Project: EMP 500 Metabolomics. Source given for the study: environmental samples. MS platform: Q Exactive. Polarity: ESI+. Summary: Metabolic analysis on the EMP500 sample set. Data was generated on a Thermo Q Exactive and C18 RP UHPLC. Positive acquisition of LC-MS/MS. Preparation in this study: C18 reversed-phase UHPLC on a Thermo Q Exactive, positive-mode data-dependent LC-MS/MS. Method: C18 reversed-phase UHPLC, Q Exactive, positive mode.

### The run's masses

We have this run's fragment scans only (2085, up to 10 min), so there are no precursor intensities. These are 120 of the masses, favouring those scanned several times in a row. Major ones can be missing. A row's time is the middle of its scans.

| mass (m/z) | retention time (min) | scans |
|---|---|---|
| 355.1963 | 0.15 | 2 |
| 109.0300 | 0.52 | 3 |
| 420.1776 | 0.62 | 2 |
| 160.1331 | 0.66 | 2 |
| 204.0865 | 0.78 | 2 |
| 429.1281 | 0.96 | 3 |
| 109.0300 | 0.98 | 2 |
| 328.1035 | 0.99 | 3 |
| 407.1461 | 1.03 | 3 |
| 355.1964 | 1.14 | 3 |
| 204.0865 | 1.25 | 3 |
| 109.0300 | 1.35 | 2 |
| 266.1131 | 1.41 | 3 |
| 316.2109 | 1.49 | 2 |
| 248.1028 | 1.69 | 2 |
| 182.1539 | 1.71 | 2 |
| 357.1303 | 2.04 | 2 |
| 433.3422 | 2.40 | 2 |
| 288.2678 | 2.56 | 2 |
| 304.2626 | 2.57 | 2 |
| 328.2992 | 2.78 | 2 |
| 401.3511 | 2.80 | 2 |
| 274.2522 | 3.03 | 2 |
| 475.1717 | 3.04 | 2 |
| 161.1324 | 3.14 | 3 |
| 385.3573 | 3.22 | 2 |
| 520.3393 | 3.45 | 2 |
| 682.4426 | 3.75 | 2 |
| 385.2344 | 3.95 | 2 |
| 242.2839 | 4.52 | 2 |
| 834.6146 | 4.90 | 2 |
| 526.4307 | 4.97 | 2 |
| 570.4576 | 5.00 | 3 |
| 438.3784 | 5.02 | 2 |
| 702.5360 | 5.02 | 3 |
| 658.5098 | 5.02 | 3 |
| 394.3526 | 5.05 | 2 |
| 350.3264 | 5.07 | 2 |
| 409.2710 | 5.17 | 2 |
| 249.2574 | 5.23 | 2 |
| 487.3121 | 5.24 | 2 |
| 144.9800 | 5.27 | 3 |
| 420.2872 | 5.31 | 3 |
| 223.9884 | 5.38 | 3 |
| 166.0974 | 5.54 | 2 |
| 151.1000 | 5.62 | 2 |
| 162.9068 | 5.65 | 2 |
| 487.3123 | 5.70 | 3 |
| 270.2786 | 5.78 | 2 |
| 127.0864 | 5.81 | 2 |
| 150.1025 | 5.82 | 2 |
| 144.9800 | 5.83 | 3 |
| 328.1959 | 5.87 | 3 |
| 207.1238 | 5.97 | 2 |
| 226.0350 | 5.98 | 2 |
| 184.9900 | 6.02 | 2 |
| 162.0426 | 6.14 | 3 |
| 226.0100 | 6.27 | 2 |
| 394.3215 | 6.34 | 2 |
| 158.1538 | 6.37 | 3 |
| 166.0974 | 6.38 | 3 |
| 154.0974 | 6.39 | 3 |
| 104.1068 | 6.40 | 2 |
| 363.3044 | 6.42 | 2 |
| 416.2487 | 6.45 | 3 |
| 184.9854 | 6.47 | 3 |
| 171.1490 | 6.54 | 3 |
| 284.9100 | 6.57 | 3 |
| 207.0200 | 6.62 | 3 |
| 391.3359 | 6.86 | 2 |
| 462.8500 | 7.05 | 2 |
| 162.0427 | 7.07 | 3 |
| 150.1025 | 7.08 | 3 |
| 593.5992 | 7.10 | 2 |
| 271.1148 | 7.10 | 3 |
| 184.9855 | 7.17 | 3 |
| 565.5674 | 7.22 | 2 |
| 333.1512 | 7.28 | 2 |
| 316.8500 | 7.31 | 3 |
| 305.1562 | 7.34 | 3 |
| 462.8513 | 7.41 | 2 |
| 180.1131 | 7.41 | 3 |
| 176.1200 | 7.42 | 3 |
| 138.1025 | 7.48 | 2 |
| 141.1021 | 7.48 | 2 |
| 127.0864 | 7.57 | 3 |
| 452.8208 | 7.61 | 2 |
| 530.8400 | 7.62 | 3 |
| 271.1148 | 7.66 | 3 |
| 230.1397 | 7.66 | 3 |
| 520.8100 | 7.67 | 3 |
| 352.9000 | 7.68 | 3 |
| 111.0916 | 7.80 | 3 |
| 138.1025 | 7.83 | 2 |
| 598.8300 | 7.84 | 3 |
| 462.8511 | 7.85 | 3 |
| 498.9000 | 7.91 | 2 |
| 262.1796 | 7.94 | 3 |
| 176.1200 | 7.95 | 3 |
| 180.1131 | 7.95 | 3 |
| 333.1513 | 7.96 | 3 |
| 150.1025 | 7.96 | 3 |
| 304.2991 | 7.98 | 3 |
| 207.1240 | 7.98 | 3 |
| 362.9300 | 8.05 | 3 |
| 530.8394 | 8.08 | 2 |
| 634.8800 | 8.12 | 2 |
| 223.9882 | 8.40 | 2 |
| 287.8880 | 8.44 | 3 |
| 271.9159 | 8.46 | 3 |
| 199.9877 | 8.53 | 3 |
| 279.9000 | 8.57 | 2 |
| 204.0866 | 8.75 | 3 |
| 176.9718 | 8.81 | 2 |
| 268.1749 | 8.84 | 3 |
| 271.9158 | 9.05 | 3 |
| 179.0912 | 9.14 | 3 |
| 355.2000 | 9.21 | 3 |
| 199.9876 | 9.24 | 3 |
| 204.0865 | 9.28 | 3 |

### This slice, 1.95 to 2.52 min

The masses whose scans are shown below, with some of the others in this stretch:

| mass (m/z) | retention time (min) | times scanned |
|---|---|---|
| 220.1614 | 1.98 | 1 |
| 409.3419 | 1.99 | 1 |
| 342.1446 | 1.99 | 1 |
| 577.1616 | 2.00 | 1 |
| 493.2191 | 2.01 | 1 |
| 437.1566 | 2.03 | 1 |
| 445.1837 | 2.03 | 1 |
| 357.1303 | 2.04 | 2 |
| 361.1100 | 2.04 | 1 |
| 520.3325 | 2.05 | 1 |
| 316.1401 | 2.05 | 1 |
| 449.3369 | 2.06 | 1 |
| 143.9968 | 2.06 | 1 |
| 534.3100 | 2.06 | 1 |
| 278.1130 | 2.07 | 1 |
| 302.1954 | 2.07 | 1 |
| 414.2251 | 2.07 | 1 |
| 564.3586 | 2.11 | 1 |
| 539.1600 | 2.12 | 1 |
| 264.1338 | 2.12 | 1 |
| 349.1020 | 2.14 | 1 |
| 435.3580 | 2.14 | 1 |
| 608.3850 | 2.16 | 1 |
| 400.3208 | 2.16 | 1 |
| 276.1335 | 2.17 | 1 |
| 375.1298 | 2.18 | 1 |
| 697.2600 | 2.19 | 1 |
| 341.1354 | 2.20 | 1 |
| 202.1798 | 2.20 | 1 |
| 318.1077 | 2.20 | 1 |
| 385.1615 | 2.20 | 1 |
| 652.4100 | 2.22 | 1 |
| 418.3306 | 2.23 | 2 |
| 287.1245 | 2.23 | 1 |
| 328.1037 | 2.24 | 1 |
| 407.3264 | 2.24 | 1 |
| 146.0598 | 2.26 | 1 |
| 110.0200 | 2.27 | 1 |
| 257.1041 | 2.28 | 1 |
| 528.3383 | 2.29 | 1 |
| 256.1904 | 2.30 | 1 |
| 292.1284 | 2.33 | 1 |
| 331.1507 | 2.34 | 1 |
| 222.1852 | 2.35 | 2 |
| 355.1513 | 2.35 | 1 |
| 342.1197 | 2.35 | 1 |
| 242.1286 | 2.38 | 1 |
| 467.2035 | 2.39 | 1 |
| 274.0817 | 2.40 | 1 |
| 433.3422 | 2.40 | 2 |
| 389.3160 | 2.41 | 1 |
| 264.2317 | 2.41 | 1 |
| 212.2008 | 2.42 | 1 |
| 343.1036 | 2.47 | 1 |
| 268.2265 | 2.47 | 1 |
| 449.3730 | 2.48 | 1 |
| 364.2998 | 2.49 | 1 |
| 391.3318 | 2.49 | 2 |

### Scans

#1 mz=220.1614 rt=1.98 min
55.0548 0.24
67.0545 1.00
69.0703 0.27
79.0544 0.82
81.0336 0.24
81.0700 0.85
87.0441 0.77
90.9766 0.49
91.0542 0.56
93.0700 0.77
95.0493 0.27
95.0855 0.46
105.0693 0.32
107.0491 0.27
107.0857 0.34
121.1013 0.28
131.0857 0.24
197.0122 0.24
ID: No confident formula. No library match.

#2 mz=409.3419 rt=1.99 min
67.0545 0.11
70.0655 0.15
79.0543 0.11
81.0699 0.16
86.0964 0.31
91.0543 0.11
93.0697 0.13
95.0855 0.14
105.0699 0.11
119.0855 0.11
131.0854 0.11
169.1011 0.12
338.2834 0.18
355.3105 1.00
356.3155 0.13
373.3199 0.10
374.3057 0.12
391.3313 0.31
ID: Likely formula C24H44N2O3 ([M+H]+, ion C24H45N2O3+).
Fragment ions: 67.0545 = C5H7+; 70.0655 = C4H8N+; 79.0543 = C6H7+; 81.0699 = C6H9+; 86.0964 = C5H12N+; 91.0543 = C7H7+; 93.0697 = C7H9+; 95.0855 = C7H11+; 105.0699 = C8H9+; 119.0855 = C9H11+; 131.0854 = C10H11+; 169.1011 = C13H13+; 338.2834 = C24H36N+; 355.3105 = C24H39N2+; 373.3199 = C24H41N2O+; 374.3057 = C24H40NO2+; 391.3313 = C24H43N2O2+

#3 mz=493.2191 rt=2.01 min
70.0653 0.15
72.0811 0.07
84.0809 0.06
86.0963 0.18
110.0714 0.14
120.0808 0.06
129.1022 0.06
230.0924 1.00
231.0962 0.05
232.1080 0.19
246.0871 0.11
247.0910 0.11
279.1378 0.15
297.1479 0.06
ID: Likely formula C25H28N6O5 ([M+H]+, ion C25H29N6O5+). Likely class: Carboxylic acids and derivatives.
Fragment ions: 70.0653 = C4H8N+; 72.0811 = C4H10N+; 84.0809 = C5H10N+; 86.0963 = C5H12N+; 110.0714 = C5H8N3+; 120.0808 = C8H10N+; 129.1022 = C6H13N2O+; 230.0924 = C12H12N3O2+; 232.1080 = C12H14N3O2+; 246.0871 = C12H12N3O3+; 247.0910 = C7H13N5O5+•; 279.1378 = C19H19O2+; 297.1479 = C19H21O3+
Structure candidates for C25H28N6O5 [M+H]+, most likely first: CC(=O)NCc1nc2cc(C(=O)N(CCC(=O)N3CCCC3C(=O)O)c3ccccn3)ccc2n1C (in silico) (0.11); CC(C)(Cc1nc(C2CCCN2C(=O)Cc2ccc(NC(=O)Nc3ccccc3)nc2)no1)C(=O)O (0.06); none of these (0.83)

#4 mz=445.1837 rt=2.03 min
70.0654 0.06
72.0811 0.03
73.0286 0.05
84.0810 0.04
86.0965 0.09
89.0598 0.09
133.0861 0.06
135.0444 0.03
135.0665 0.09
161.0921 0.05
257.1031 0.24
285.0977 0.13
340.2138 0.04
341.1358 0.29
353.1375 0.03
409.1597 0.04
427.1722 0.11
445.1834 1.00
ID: Neutral losses: H2O to 427.1722. Fragments with one fitting formula: 161.0921 C6H13N2O3+, 135.0665 C6H7N4+, 133.0861 C6H13O3+, 89.0598 C4H9O2+, 86.0965 C5H12N+, 84.0810 C5H10N+, 73.0286 C3H5O2+, 72.0811 C4H10N+, 70.0654 C4H8N+. Often a marker: 133.0861 (polyethylene glycol unit), 89.0598 (polyethylene glycol unit), 86.0965 (leucine or isoleucine immonium); isomers are possible. Tentative formulas, best first: C20H25N6O6+ 0.10. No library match.

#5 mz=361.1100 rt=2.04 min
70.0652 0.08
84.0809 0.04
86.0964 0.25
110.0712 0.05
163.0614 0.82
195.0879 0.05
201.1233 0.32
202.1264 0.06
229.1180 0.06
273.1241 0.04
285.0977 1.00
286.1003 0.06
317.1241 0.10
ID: Fragments with one fitting formula: 86.0964 C5H12N+, 70.0652 C4H8N+. Often a marker: 86.0964 (leucine or isoleucine immonium); isomers are possible. No confident formula. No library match.

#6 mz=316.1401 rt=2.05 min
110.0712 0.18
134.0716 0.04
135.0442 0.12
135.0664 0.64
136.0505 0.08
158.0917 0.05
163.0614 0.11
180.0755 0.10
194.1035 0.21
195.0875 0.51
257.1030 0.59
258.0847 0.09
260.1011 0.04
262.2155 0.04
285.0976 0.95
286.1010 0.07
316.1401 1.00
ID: Composition C15H18N5O3+; not identified further.
Fragment ions: 110.0712 = C5H8N3+; 134.0716 = C7H8N3+; 135.0442 = C8H7O2+; 135.0664 = C6H7N4+; 136.0505 = C6H6N3O+; 158.0917 = C6H12N3O2+; 163.0614 = C7H7N4O+; 194.1035 = C8H12N5O+; 195.0875 = C8H11N4O2+; 257.1030 = C13H13N4O2+; 285.0976 = C14H13N4O3+; 316.1401 = C15H18N5O3+ precursor

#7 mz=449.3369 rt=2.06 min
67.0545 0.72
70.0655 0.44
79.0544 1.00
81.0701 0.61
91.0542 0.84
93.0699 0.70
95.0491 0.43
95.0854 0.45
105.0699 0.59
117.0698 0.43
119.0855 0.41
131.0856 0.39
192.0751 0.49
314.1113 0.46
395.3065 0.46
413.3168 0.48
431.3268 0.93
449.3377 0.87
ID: Composition C26H45N2O4+; not identified further.
Fragment ions: 67.0545 = C5H7+; 70.0655 = C4H8N+; 79.0544 = C6H7+; 81.0701 = C6H9+; 91.0542 = C7H7+; 93.0699 = C7H9+; 95.0491 = C6H7O+; 95.0854 = C7H11+; 105.0699 = C8H9+; 117.0698 = C9H9+; 119.0855 = C9H11+; 131.0856 = C10H11+; 395.3065 = C26H39N2O+; 413.3168 = C26H41N2O2+; 431.3268 = C26H43N2O3+; 449.3377 = C26H45N2O4+ precursor

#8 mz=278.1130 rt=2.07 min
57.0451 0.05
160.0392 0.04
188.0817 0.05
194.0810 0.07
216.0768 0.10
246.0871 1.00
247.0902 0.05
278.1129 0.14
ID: Composition C13H16N3O4+; not identified further.
Fragment ions: 57.0451 = C2H5N2+; 160.0392 = C9H6NO2+; 188.0817 = C10H10N3O+; 194.0810 = C10H12NO3+; 216.0768 = C11H10N3O2+; 246.0871 = C12H12N3O3+; 278.1129 = C13H16N3O4+ precursor

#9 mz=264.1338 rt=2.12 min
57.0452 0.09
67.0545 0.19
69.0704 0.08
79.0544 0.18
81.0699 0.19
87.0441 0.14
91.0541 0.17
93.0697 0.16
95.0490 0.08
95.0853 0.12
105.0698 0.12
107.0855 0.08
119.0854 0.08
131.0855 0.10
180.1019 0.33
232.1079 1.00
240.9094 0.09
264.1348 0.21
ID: Best ion formula, uncertain: C13H18N3O3+.
Fragment ions: 57.0452 = C2H5N2+; 67.0545 = C5H7+; 69.0704 = C5H9+; 79.0544 = C6H7+; 81.0699 = C6H9+; 87.0441 = C4H7O2+; 91.0541 = C7H7+; 93.0697 = C7H9+; 95.0490 = C6H7O+; 95.0853 = C7H11+; 105.0698 = C8H9+; 107.0855 = C8H11+; 119.0854 = C9H11+; 131.0855 = C10H11+; 180.1019 = C10H14NO2+; 232.1079 = C12H14N3O2+; 264.1348 = C13H18N3O3+ precursor

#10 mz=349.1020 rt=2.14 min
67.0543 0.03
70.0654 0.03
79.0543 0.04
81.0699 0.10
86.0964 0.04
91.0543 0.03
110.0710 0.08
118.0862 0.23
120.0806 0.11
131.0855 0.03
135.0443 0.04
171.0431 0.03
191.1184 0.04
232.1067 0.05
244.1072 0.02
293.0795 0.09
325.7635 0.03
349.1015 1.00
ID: Fragments with one fitting formula: 131.0855 C10H11+, 120.0806 C8H10N+, 118.0862 C5H12NO2+, 110.0710 C5H8N3+, 91.0543 C7H7+, 86.0964 C5H12N+, 81.0699 C6H9+, 79.0543 C6H7+, 70.0654 C4H8N+, 67.0543 C5H7+. Often a marker: 120.0806 (phenylalanine immonium), 110.0710 (histidine immonium), 86.0964 (leucine or isoleucine immonium); isomers are possible. No confident formula. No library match.

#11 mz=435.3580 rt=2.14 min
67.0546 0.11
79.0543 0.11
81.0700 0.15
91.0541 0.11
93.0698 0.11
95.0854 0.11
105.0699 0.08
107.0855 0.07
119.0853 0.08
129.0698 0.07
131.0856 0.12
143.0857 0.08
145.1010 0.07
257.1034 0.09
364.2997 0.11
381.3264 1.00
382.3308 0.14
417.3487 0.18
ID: Likely formula C26H46N2O3 ([M+H]+, ion C26H47N2O3+).
Fragment ions: 67.0546 = C5H7+; 79.0543 = C6H7+; 81.0700 = C6H9+; 91.0541 = C7H7+; 93.0698 = C7H9+; 95.0854 = C7H11+; 105.0699 = C8H9+; 107.0855 = C8H11+; 119.0853 = C9H11+; 129.0698 = C10H9+; 131.0856 = C10H11+; 143.0857 = C11H11+; 145.1010 = C11H13+; 364.2997 = C26H38N+; 381.3264 = C26H41N2+; 417.3487 = C26H45N2O2+

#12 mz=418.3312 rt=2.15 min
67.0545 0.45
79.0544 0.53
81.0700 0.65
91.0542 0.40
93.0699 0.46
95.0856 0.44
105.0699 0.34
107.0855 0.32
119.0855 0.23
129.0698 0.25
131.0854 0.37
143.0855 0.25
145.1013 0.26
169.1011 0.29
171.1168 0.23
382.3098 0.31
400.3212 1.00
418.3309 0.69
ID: Composition C26H44NO3+; not identified further.
Fragment ions: 67.0545 = C5H7+; 79.0544 = C6H7+; 81.0700 = C6H9+; 91.0542 = C7H7+; 93.0699 = C7H9+; 95.0856 = C7H11+; 105.0699 = C8H9+; 107.0855 = C8H11+; 119.0855 = C9H11+; 129.0698 = C10H9+; 131.0854 = C10H11+; 143.0855 = C11H11+; 145.1013 = C11H13+; 169.1011 = C13H13+; 171.1168 = C13H15+; 382.3098 = C26H40NO+; 400.3212 = C26H42NO2+; 418.3309 = C26H44NO3+ precursor

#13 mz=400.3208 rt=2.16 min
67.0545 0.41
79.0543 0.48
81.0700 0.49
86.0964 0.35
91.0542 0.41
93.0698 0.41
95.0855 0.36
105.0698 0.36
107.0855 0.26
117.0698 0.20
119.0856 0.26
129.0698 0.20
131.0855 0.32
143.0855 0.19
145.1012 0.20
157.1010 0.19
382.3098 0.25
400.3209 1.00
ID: Composition C26H42NO2+; not identified further.
Fragment ions: 67.0545 = C5H7+; 79.0543 = C6H7+; 81.0700 = C6H9+; 86.0964 = C5H12N+; 91.0542 = C7H7+; 93.0698 = C7H9+; 95.0855 = C7H11+; 105.0698 = C8H9+; 107.0855 = C8H11+; 117.0698 = C9H9+; 119.0856 = C9H11+; 129.0698 = C10H9+; 131.0855 = C10H11+; 143.0855 = C11H11+; 145.1012 = C11H13+; 157.1010 = C12H13+; 382.3098 = C26H40NO+; 400.3209 = C26H42NO2+ precursor

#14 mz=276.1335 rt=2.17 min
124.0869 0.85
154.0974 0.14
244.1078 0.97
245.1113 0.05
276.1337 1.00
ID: Likely formula C14H17N3O3 ([M+H]+, ion C14H18N3O3+). Likely class: Benzodioxoles.
Fragment ions: 124.0869 = C6H10N3+; 154.0974 = C7H12N3O+; 244.1078 = C13H14N3O2+; 276.1337 = C14H18N3O3+ precursor

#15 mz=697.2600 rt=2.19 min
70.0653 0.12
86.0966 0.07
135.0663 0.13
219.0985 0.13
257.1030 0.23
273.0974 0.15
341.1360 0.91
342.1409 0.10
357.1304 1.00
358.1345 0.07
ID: Fragments with one fitting formula: 86.0966 C5H12N+, 70.0653 C4H8N+. No confident formula. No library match.

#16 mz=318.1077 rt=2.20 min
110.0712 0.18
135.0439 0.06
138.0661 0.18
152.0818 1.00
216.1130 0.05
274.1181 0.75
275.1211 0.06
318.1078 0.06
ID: Formula C15H15N3O5 ([M+H]+), rings plus double bonds: 10. No structure assigned.
Fragment ions: 110.0712 = C5H8N3+; 135.0439 = C8H7O2+; 138.0661 = C6H8N3O+; 152.0818 = C7H10N3O+; 216.1130 = C12H14N3O+; 274.1181 = C14H16N3O3+; 318.1078 = C15H16N3O5+ precursor

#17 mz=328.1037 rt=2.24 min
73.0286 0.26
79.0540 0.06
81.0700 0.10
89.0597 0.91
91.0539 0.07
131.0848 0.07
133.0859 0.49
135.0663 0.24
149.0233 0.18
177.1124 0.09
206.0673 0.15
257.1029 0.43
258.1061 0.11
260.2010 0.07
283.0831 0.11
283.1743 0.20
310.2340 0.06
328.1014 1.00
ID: Neutral losses: CH3NO to 283.0831. Fragments with one fitting formula: 133.0859 C6H13O3+, 131.0848 C10H11+, 91.0539 C7H7+, 89.0597 C4H9O2+, 81.0700 C6H9+, 79.0540 C6H7+, 73.0286 C3H5O2+. Often a marker: 133.0859 (polyethylene glycol unit), 89.0597 (polyethylene glycol unit); isomers are possible. No confident formula. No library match.

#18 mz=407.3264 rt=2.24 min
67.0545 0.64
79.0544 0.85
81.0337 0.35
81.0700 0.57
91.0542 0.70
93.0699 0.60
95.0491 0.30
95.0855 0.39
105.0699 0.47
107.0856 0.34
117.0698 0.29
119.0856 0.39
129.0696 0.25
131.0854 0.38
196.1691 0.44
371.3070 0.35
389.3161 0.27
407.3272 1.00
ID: Best ion formula, uncertain: C24H43N2O3+.
Fragment ions: 67.0545 = C5H7+; 79.0544 = C6H7+; 81.0337 = C5H5O+; 81.0700 = C6H9+; 91.0542 = C7H7+; 93.0699 = C7H9+; 95.0491 = C6H7O+; 95.0855 = C7H11+; 105.0699 = C8H9+; 107.0856 = C8H11+; 117.0698 = C9H9+; 119.0856 = C9H11+; 129.0696 = C10H9+; 131.0854 = C10H11+; 196.1691 = C12H22NO+; 371.3070 = C24H39N2O+; 389.3161 = C24H41N2O2+; 407.3272 = C24H43N2O3+ precursor

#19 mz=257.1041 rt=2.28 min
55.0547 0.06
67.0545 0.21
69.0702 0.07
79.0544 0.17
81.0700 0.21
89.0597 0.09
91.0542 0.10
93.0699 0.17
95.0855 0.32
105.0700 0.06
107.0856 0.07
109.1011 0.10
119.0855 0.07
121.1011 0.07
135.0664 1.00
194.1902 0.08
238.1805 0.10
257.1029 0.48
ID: Composition C13H13N4O2+; not identified further. Possibly formed in the source.
Fragment ions: 55.0547 = C4H7+; 67.0545 = C5H7+; 69.0702 = C5H9+; 79.0544 = C6H7+; 81.0700 = C6H9+; 91.0542 = C7H7+; 93.0699 = C7H9+; 105.0700 = C8H9+; 119.0855 = C9H11+; 135.0664 = C6H7N4+; 257.1029 = C13H13N4O2+ precursor

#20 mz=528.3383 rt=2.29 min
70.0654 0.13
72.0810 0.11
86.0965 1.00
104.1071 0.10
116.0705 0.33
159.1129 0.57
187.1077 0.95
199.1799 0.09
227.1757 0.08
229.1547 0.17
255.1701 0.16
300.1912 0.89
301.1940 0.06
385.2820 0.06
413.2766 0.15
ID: Likely formula C25H45N5O7 ([M+H]+, ion C25H46N5O7+).
Fragment ions: 70.0654 = C4H8N+; 72.0810 = C4H10N+; 86.0965 = C5H12N+; 104.1071 = C5H14NO+; 116.0705 = C5H10NO2+; 159.1129 = C7H15N2O2+; 187.1077 = C8H15N2O3+; 199.1799 = C11H23N2O+; 227.1757 = C12H23N2O2+; 229.1547 = C11H21N2O3+; 255.1701 = C13H23N2O3+; 300.1912 = C14H26N3O4+; 385.2820 = C19H37N4O4+; 413.2766 = C20H37N4O5+

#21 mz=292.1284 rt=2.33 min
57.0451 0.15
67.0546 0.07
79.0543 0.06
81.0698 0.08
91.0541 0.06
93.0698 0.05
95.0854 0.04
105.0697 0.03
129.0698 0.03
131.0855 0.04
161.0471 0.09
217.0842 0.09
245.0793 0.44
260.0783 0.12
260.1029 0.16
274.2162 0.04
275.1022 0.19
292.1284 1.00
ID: Likely formula C14H17N3O4 ([M+H]+, ion C14H18N3O4+).
Fragment ions: 57.0451 = C2H5N2+; 67.0546 = C5H7+; 79.0543 = C6H7+; 81.0698 = C6H9+; 91.0541 = C7H7+; 93.0698 = C7H9+; 95.0854 = C7H11+; 105.0697 = C8H9+; 129.0698 = C10H9+; 131.0855 = C10H11+; 161.0471 = C9H7NO2+•; 217.0842 = C11H11N3O2+•; 245.0793 = C12H11N3O3+•; 260.0783 = C13H12N2O4+•; 260.1029 = C13H14N3O3+; 275.1022 = C14H15N2O4+; 292.1284 = C14H18N3O4+ precursor

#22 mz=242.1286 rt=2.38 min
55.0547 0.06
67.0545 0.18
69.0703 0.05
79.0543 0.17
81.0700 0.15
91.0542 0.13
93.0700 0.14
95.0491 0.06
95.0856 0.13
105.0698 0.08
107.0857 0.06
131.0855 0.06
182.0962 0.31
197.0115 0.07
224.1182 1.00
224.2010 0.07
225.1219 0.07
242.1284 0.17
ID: Likely formula C14H15N3O ([M+H]+, ion C14H16N3O+).
Fragment ions: 55.0547 = C4H7+; 67.0545 = C5H7+; 69.0703 = C5H9+; 79.0543 = C6H7+; 81.0700 = C6H9+; 91.0542 = C7H7+; 93.0700 = C7H9+; 95.0491 = C6H7O+; 95.0856 = C7H11+; 105.0698 = C8H9+; 107.0857 = C8H11+; 131.0855 = C10H11+; 182.0962 = C13H12N+; 224.1182 = C14H14N3+; 242.1284 = C14H16N3O+ precursor

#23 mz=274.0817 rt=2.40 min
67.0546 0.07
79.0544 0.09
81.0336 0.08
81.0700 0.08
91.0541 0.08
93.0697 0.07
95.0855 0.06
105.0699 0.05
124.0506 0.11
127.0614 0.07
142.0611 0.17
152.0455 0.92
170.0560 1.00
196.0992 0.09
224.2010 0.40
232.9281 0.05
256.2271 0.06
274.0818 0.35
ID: Likely formula C13H11N3O4 ([M+H]+, ion C13H12N3O4+).
Fragment ions: 67.0546 = C5H7+; 79.0544 = C6H7+; 81.0336 = C5H5O+; 91.0541 = C7H7+; 93.0697 = C7H9+; 105.0699 = C8H9+; 124.0506 = C5H6N3O+; 142.0611 = C5H8N3O2+; 152.0455 = C6H6N3O2+; 170.0560 = C6H8N3O3+; 274.0818 = C13H12N3O4+ precursor

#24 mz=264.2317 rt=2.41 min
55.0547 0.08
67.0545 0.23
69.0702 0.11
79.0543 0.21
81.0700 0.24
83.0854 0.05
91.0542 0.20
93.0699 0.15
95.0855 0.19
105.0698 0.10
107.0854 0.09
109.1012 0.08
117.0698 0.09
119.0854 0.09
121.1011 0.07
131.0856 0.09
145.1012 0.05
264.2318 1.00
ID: Composition C17H30NO+; not identified further.
Fragment ions: 55.0547 = C4H7+; 67.0545 = C5H7+; 69.0702 = C5H9+; 79.0543 = C6H7+; 81.0700 = C6H9+; 83.0854 = C6H11+; 91.0542 = C7H7+; 93.0699 = C7H9+; 95.0855 = C7H11+; 105.0698 = C8H9+; 107.0854 = C8H11+; 109.1012 = C8H13+; 117.0698 = C9H9+; 119.0854 = C9H11+; 121.1011 = C9H13+; 131.0856 = C10H11+; 145.1012 = C11H13+; 264.2318 = C17H30NO+ precursor

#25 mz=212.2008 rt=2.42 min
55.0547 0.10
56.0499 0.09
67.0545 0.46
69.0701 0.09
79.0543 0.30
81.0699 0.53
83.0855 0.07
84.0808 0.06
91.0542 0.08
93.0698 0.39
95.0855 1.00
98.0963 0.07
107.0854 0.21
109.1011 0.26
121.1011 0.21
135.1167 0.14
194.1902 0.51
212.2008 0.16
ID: Likely formula C13H25NO ([M+H]+, ion C13H26NO+).
Fragment ions: 55.0547 = C4H7+; 56.0499 = C3H6N+; 67.0545 = C5H7+; 69.0701 = C5H9+; 79.0543 = C6H7+; 81.0699 = C6H9+; 83.0855 = C6H11+; 84.0808 = C5H10N+; 91.0542 = C7H7+; 93.0698 = C7H9+; 95.0855 = C7H11+; 98.0963 = C6H12N+; 107.0854 = C8H11+; 109.1011 = C8H13+; 135.1167 = C10H15+; 194.1902 = C13H24N+; 212.2008 = C13H26NO+ precursor

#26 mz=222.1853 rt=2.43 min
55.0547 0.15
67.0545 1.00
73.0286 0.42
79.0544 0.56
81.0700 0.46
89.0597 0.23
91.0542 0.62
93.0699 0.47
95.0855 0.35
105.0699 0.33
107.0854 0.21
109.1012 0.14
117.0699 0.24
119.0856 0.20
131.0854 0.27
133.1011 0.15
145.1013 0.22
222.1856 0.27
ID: Composition C14H24NO+; not identified further.
Fragment ions: 55.0547 = C4H7+; 67.0545 = C5H7+; 79.0544 = C6H7+; 81.0700 = C6H9+; 91.0542 = C7H7+; 93.0699 = C7H9+; 95.0855 = C7H11+; 105.0699 = C8H9+; 107.0854 = C8H11+; 109.1012 = C8H13+; 117.0699 = C9H9+; 119.0856 = C9H11+; 133.1011 = C10H13+; 145.1013 = C11H13+; 222.1856 = C14H24NO+ precursor

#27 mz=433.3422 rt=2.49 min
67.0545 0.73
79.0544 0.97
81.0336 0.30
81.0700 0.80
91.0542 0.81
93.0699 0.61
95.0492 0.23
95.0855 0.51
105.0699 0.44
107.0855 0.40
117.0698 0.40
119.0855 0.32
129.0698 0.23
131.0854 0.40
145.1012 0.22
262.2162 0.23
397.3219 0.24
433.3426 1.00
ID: Composition C26H45N2O3+; not identified further.
Fragment ions: 67.0545 = C5H7+; 79.0544 = C6H7+; 81.0336 = C5H5O+; 81.0700 = C6H9+; 91.0542 = C7H7+; 93.0699 = C7H9+; 95.0492 = C6H7O+; 95.0855 = C7H11+; 105.0699 = C8H9+; 107.0855 = C8H11+; 117.0698 = C9H9+; 119.0855 = C9H11+; 129.0698 = C10H9+; 131.0854 = C10H11+; 145.1012 = C11H13+; 262.2162 = C17H28NO+; 397.3219 = C26H41N2O+; 433.3426 = C26H45N2O3+ precursor

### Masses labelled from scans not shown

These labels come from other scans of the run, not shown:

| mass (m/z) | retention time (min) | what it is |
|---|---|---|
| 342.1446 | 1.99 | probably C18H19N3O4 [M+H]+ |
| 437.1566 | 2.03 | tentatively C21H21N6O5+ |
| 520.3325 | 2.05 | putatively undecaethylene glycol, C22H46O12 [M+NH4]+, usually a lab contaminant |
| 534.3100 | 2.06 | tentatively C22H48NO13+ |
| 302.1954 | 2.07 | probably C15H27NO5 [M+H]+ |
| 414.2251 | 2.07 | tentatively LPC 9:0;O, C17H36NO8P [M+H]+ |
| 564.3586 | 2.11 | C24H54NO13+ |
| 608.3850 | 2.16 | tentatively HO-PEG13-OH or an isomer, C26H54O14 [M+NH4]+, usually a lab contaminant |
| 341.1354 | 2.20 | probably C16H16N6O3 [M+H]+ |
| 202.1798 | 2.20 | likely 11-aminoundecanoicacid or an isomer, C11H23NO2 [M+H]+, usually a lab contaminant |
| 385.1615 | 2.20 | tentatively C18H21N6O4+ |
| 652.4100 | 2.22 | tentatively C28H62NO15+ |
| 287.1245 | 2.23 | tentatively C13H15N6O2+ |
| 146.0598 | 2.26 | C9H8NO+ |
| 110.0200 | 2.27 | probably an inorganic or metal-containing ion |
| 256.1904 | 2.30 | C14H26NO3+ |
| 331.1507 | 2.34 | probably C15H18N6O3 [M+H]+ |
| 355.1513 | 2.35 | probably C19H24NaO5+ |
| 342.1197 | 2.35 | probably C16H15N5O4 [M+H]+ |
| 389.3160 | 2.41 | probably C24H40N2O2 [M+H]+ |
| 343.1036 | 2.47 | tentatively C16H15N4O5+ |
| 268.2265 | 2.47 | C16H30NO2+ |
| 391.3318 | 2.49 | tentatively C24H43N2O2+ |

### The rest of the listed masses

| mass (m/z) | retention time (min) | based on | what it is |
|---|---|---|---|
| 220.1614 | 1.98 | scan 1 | unknown |
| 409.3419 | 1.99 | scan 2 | probably C24H44N2O3 [M+H]+ |
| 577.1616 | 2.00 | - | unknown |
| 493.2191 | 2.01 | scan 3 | probably C25H28N6O5 [M+H]+ |
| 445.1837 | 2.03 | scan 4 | unknown |
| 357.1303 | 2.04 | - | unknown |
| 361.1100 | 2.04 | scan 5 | unknown |
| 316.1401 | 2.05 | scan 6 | C15H18N5O3+ |
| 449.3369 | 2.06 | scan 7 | C26H45N2O4+ |
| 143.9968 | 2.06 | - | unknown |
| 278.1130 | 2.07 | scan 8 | C13H16N3O4+ |
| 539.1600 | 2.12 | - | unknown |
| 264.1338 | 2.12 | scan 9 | tentatively C13H18N3O3+ |
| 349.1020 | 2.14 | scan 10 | unknown |
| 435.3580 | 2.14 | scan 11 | probably C26H46N2O3 [M+H]+ |
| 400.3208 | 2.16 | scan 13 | C26H42NO2+ |
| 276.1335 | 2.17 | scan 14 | probably C14H17N3O3 [M+H]+ |
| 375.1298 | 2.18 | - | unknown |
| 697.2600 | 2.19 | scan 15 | unknown |
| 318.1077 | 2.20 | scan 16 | probably C15H15N3O5 [M+H]+ |
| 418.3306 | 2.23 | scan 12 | C26H44NO3+ |
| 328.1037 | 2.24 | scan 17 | unknown |
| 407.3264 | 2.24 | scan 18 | tentatively C24H43N2O3+ |
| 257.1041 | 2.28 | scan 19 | probably C13H13N4O2+ |
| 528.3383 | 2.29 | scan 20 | probably C25H45N5O7 [M+H]+ |
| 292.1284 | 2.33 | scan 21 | probably C14H17N3O4 [M+H]+ |
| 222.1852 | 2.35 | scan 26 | C14H24NO+ |
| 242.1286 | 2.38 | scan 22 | probably C14H15N3O [M+H]+ |
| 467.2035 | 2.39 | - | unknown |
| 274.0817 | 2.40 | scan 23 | probably C13H11N3O4 [M+H]+ |
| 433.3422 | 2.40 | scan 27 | C26H45N2O3+ |
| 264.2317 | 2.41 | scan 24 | C17H30NO+ |
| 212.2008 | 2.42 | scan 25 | probably C13H25NO [M+H]+ |
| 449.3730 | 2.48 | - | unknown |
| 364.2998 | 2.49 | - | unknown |